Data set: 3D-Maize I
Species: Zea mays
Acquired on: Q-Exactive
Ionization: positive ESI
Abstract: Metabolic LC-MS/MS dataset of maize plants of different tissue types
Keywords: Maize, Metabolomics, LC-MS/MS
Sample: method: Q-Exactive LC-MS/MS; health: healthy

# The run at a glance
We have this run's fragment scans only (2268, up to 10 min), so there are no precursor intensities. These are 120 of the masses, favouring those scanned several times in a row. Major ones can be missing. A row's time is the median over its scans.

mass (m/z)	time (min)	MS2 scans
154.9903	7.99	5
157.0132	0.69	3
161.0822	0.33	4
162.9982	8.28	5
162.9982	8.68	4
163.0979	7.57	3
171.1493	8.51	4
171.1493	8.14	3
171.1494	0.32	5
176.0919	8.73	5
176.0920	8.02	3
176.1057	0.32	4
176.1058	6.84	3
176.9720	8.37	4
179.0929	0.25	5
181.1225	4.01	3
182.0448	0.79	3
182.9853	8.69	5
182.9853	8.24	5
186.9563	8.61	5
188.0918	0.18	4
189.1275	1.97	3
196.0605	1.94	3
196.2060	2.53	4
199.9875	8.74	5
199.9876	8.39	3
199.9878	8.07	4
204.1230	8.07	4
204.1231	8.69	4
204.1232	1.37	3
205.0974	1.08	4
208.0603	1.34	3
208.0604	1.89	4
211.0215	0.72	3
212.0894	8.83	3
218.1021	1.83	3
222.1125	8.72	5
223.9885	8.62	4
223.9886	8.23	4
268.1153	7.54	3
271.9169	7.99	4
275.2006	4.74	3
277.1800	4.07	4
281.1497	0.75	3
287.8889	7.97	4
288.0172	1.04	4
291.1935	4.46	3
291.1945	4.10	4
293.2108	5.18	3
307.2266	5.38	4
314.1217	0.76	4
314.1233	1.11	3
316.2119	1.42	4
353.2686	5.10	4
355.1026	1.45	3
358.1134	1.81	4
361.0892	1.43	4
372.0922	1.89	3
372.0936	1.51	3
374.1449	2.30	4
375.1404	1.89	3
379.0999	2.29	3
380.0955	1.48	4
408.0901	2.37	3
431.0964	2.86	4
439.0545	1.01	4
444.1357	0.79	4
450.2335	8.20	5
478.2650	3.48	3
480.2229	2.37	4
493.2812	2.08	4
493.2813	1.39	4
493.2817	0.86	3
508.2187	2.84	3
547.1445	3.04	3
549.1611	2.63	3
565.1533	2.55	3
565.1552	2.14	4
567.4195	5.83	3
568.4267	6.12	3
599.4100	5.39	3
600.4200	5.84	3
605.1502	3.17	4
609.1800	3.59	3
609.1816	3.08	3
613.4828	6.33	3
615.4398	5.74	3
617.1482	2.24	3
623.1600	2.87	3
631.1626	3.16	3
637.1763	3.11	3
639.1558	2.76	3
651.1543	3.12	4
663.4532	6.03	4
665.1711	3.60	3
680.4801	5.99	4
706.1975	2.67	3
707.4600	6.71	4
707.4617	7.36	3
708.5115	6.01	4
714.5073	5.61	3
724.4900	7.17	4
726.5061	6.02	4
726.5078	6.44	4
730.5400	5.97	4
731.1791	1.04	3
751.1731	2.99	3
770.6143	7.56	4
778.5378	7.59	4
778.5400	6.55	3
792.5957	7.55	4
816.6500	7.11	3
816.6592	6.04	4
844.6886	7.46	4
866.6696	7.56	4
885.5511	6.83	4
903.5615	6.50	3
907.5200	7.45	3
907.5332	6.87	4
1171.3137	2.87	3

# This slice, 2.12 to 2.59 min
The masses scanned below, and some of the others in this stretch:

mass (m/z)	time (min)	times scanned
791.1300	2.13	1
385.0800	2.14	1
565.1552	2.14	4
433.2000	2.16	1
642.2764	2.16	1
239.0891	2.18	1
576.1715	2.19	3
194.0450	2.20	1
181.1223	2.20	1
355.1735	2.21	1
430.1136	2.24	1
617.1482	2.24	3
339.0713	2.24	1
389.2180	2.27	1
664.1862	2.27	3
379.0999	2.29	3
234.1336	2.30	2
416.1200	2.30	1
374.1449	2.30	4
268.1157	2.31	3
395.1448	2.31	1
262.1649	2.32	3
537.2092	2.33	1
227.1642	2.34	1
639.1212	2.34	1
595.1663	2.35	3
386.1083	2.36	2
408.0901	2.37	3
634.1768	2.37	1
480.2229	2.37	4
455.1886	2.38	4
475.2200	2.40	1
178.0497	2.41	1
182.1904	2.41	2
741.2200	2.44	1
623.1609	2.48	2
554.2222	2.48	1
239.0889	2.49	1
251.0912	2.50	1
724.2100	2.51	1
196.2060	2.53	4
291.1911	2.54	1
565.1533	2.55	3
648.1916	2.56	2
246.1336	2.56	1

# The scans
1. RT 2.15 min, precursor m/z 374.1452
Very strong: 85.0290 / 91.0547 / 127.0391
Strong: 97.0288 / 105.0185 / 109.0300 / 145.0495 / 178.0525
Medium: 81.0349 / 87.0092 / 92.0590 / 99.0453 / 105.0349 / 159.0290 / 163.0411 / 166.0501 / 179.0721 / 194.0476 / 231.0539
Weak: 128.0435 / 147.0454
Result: [M+NH4]+ of C16H20O9; a weak lead is O=C(O)CC(=O)OCC1OC(OCc2ccccc2)C(O)C(O)C1O or something close to it. (p = 0.53) Likely class: Organooxygen compounds.

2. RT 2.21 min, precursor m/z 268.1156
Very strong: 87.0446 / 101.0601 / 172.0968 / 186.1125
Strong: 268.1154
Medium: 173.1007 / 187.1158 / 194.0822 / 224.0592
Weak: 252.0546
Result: C11H19NNaO5+; most likely C11H19NO5 as [M+Na]+. No structure assigned. (p = 0.84) Likely class: Carboxylic acids and derivatives. This ion alone may not settle the call.

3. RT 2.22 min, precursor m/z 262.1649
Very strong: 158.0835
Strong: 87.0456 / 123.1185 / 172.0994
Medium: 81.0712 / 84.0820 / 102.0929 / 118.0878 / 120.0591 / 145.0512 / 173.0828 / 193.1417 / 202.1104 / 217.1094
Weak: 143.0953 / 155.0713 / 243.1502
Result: Ion formula probably C12H24NO5+. The call may need more than this one scan. Much of the strong signal is not assigned to this ion.

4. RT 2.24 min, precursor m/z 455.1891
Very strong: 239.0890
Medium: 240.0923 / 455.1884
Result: Likely metal adduct ion. (p = 0.53)

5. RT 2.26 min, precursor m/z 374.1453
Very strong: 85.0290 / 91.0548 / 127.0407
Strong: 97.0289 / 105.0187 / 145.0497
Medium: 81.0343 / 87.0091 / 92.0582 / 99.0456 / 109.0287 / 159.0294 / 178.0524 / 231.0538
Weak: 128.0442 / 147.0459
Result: [M+NH4]+ of C16H20O9; a weak lead is O=C(O)CC(=O)OCC1OC(OCc2ccccc2)C(O)C(O)C1O or something close to it. (p = 0.55)

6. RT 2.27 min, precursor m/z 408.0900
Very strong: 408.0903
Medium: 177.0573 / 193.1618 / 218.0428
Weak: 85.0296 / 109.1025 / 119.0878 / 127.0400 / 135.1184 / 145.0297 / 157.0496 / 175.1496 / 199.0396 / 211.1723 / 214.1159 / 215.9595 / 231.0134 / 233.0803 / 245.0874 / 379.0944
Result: Ion formula probably C16H19NNaO10+. This scan alone may not settle the call. (p = 0.72)

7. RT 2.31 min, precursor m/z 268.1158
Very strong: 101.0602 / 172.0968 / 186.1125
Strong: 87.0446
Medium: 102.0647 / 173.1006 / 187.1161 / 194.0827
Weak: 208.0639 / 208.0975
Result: C11H19NNaO5+; most likely C11H19NO5 as [M+Na]+. No structure assigned. (p = 0.83) Likely class: Carboxylic acids and derivatives. This ion alone may not settle the call.

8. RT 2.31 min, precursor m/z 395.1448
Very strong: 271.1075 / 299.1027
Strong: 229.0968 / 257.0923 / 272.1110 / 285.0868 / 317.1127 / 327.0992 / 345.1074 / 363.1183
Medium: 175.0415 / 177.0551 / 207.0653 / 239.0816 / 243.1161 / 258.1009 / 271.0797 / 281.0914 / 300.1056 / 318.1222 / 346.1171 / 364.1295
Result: C18H23N2O8+; most likely C18H22N2O8 as [M+H]+. No structure assigned. (p = 0.77)

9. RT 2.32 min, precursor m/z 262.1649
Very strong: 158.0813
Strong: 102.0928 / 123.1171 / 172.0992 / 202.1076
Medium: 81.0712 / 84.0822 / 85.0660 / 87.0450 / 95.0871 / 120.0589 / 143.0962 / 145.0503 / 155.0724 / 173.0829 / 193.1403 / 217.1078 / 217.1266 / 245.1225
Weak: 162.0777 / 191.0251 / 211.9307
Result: Ion formula probably C12H24NO5+. (p = 0.66)

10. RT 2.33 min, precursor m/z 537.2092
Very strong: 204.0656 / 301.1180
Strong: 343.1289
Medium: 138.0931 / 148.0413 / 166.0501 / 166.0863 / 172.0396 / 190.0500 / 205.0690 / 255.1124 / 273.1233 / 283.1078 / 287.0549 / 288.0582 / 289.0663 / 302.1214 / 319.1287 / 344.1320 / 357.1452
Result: Ion formula probably C25H33N2O11+. (p = 0.70)

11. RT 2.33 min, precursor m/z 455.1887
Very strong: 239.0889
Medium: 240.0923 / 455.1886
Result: Likely metal adduct ion. (p = 0.53)

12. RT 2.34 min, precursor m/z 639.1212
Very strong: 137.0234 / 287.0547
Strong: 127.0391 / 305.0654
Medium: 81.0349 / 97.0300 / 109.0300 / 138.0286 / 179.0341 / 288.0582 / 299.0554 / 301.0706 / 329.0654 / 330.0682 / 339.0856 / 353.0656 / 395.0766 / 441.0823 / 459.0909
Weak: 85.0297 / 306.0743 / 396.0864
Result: C27H27O18+; most likely C27H26O18 as [M+H]+. No structure assigned. (p = 0.72).
Possible structures for C27H26O18 [M+H]+ (probability): 0.10 O=C(O)CC(=O)OCC1OC(OC2=C(c3ccc(O)c(O)c3)OC3C=C(O)C=C(O)C3C2=O)C(O)C(OC(=O)CC(=O)O)C1O (in silico); 0.05 O=C(O)CC(=O)OCC1OC(OC2=C(c3ccc(O)c(O)c3)OC3C=C(O)C=C(O)C3C2=O)C(O)C(O)C1OC(=O)CC(=O)O (in silico); 0.85 other

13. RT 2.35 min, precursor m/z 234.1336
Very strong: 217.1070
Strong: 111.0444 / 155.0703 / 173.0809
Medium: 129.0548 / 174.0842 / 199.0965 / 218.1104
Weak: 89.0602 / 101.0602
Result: Ion formula C10H20NO5+; adduct and structure open. (p = 1.00)

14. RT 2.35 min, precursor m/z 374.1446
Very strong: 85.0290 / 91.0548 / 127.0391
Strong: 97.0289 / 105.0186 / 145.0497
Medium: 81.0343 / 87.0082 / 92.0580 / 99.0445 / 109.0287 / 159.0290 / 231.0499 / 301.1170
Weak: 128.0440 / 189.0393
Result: [M+NH4]+ of C16H20O9; a weak lead is O=C(O)CC(=O)OCC1OC(OCc2ccccc2)C(O)C(O)C1O or something close to it. (p = 0.55) Likely class: Organooxygen compounds.

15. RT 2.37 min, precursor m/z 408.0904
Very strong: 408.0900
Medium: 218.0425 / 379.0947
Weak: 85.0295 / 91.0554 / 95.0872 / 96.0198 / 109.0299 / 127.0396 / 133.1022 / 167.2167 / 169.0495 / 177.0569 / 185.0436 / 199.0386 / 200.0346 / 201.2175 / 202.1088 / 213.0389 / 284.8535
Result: Ion formula probably C16H19NNaO10+. This scan alone may not settle the call. (p = 0.72)

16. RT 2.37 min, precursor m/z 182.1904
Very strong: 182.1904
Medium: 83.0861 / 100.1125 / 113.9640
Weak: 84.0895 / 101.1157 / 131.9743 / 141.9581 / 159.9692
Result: Ion formula C12H24N+; adduct and structure open. (p = 1.00) Likely class: Organonitrogen compounds.

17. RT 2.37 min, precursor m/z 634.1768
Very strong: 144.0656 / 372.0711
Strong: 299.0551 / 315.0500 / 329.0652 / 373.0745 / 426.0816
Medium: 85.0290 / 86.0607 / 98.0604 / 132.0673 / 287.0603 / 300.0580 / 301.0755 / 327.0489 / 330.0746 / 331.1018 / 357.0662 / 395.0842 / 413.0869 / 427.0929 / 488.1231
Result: C29H32NO15+; most likely C29H31NO15 as [M+H]+. No structure assigned. (p = 0.89)

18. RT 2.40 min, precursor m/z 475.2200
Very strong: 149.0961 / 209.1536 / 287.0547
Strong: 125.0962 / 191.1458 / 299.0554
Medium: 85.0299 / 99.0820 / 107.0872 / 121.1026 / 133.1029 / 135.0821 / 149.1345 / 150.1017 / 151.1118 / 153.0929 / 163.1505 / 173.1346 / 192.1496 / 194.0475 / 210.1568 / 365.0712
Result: Ion formula probably C22H35O11+. This scan alone may not settle the call. (p = 0.65)

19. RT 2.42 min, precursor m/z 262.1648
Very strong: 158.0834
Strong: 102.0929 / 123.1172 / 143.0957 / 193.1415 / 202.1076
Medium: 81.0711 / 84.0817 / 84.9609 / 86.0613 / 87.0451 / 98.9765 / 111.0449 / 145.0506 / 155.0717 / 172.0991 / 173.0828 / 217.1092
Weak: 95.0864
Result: Ion formula probably C12H24NO5+. Much of the strong signal is not assigned to this ion.

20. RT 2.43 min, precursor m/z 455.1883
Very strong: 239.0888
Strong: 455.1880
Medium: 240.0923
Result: Likely metal adduct ion. (p = 0.53)

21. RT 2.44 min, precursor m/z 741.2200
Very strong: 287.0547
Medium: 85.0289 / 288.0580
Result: C33H41O19+; most likely C33H40O19 as [M+H]+. No structure assigned. (p = 0.96). Likely class: Flavonoids.
Possible structures for C33H40O19 [M+H]+ (probability): 0.16 Kaempferol-3-Glucoside-2''-Rhamnoside-7-Rhamnoside, CC1OC(Oc2cc(O)c3c(=O)c(OC4OC(CO)C(O)C(O)C4OC4OC(C)C(O)C(O)C4O)c(-c4ccc(O)cc4)oc3c2)C(O)C(O)C1O; 0.10 CC1OC(Oc2cc(O)c3c(=O)c(OC4OC(C)C(O)C(O)C4OC4OC(CO)C(O)C(O)C4O)c(-c4ccc(O)cc4)oc3c2)C(O)C(O)C1O; 0.09 CC1OC(Oc2c(-c3ccc(O)cc3)oc3cc(OC4OC(CO)C(O)C(O)C4OC4OC(C)C(O)C(O)C4O)cc(O)c3c2=O)C(O)C(O)C1O; 0.08 CC1OC(Oc2cc(O)c3c(=O)c(OC4OC(C)C(OC5OC(CO)C(O)C(O)C5O)C(O)C4O)c(-c4ccc(O)cc4)oc3c2)C(O)C(O)C1O; 0.57 other

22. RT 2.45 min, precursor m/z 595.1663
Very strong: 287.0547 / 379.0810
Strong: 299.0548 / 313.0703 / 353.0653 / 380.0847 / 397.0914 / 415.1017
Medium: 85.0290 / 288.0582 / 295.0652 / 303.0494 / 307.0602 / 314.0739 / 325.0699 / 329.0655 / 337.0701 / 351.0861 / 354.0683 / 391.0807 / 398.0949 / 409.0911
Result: Ion formula C27H31O15+; adduct and structure open. (p = 1.00)

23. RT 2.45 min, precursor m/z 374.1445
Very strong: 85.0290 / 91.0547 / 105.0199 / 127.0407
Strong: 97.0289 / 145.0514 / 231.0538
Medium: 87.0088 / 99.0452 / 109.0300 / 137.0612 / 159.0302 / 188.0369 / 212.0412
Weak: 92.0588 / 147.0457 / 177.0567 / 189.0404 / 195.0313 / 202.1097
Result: [M+NH4]+ of C16H20O9; a weak lead is O=C(O)CC(=O)OCC1OC(OCc2ccccc2)C(O)C(O)C1O or something close to it. This scan alone may not settle the call. (p = 0.51)

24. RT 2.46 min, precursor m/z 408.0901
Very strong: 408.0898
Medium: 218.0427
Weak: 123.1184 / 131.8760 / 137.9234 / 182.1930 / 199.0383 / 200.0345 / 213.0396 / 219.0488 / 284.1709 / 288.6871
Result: C16H19NNaO10+; most likely C16H19NO10 as [M+Na]+. No structure assigned. (p = 0.71).
Possible structures for C16H19NO10 [M+Na]+ (probability): 0.15 COC(=O)C1OC(OC2Oc3cc(OC)ccc3NC2=O)C(O)C(O)C1O (in silico); 0.85 other

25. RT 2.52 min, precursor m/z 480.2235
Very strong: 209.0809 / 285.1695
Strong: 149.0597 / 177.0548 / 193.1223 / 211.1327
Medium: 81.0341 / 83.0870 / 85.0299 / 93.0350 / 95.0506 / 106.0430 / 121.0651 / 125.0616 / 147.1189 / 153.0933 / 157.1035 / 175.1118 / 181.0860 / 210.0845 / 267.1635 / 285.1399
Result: C24H34NO9+; most likely C24H30O9 as [M+NH4]+. No structure assigned. This scan alone may not settle the call. (p = 0.88)

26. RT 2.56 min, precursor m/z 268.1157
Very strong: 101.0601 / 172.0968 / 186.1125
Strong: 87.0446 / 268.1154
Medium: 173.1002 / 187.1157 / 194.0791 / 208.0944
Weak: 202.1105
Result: C11H19NNaO5+; most likely C11H19NO5 as [M+Na]+. No structure assigned. (p = 0.85) Likely class: Carboxylic acids and derivatives. This ion alone may not settle the call.

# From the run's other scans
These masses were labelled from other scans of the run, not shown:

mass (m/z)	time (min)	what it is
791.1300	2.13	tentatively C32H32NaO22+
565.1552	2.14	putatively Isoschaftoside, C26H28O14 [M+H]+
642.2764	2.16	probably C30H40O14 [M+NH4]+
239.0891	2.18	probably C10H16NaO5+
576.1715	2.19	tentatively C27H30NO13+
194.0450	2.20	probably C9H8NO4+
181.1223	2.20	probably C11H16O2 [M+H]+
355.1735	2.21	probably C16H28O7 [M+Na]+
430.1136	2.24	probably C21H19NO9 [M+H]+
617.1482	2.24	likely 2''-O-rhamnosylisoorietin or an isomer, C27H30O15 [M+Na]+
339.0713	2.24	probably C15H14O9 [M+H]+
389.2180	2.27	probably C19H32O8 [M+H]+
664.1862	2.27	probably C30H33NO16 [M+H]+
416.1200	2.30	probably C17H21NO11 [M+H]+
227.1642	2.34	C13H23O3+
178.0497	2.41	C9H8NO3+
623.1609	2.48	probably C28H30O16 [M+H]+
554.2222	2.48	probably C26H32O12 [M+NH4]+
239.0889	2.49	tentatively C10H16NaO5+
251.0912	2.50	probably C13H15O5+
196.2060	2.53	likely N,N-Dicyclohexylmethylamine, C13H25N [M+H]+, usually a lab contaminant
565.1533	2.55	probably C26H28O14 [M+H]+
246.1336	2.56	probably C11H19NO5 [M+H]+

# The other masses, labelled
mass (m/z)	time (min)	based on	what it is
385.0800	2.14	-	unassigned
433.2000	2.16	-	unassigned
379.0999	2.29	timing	probably [M+Na]+ of the molecule that gives 374.1449 (tentatively O=C(O)CC(=O)OCC1OC(OCc2ccccc2)C(O)C(O)C1O or an isomer)
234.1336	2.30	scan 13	C10H20NO5+
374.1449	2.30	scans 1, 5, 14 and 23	tentatively O=C(O)CC(=O)OCC1OC(OCc2ccccc2)C(O)C(O)C1O or an isomer, C16H20O9 [M+NH4]+
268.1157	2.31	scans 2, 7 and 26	probably C11H19NO5 [M+Na]+
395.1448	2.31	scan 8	probably C18H22N2O8 [M+H]+
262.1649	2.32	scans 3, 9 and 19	tentatively C12H24NO5+ (the spectrum may be mixed)
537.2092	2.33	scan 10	tentatively C25H33N2O11+
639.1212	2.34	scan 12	probably C27H26O18 [M+H]+
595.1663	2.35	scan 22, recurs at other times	C27H31O15+ (perhaps background, or a peak's tail)
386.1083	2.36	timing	probably [M+H]+ of the molecule that gives 408.0901 (C16H19NO10)
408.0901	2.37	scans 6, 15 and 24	probably C16H19NO10 [M+Na]+
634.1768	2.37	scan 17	probably C29H31NO15 [M+H]+
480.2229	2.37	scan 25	probably C24H30O9 [M+NH4]+
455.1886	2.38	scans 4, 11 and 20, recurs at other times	probably a metal adduct ion (perhaps background, or a peak's tail)
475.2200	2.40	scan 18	tentatively C22H35O11+
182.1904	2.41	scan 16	C12H24N+
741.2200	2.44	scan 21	probably C33H40O19 [M+H]+
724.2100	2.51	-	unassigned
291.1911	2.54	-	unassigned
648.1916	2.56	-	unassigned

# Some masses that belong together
- At 2.30 min, 2 masses probably come from one molecule, tentatively O=C(O)CC(=O)OCC1OC(OCc2ccccc2)C(O)C(O)C1O or an isomer (C16H20O9): 374.1449 [M+NH4]+ and 379.0999 [M+Na]+.
- At 2.37 min, 2 masses probably come from one molecule, C16H19NO10: 408.0901 [M+Na]+ and 386.1083 [M+H]+.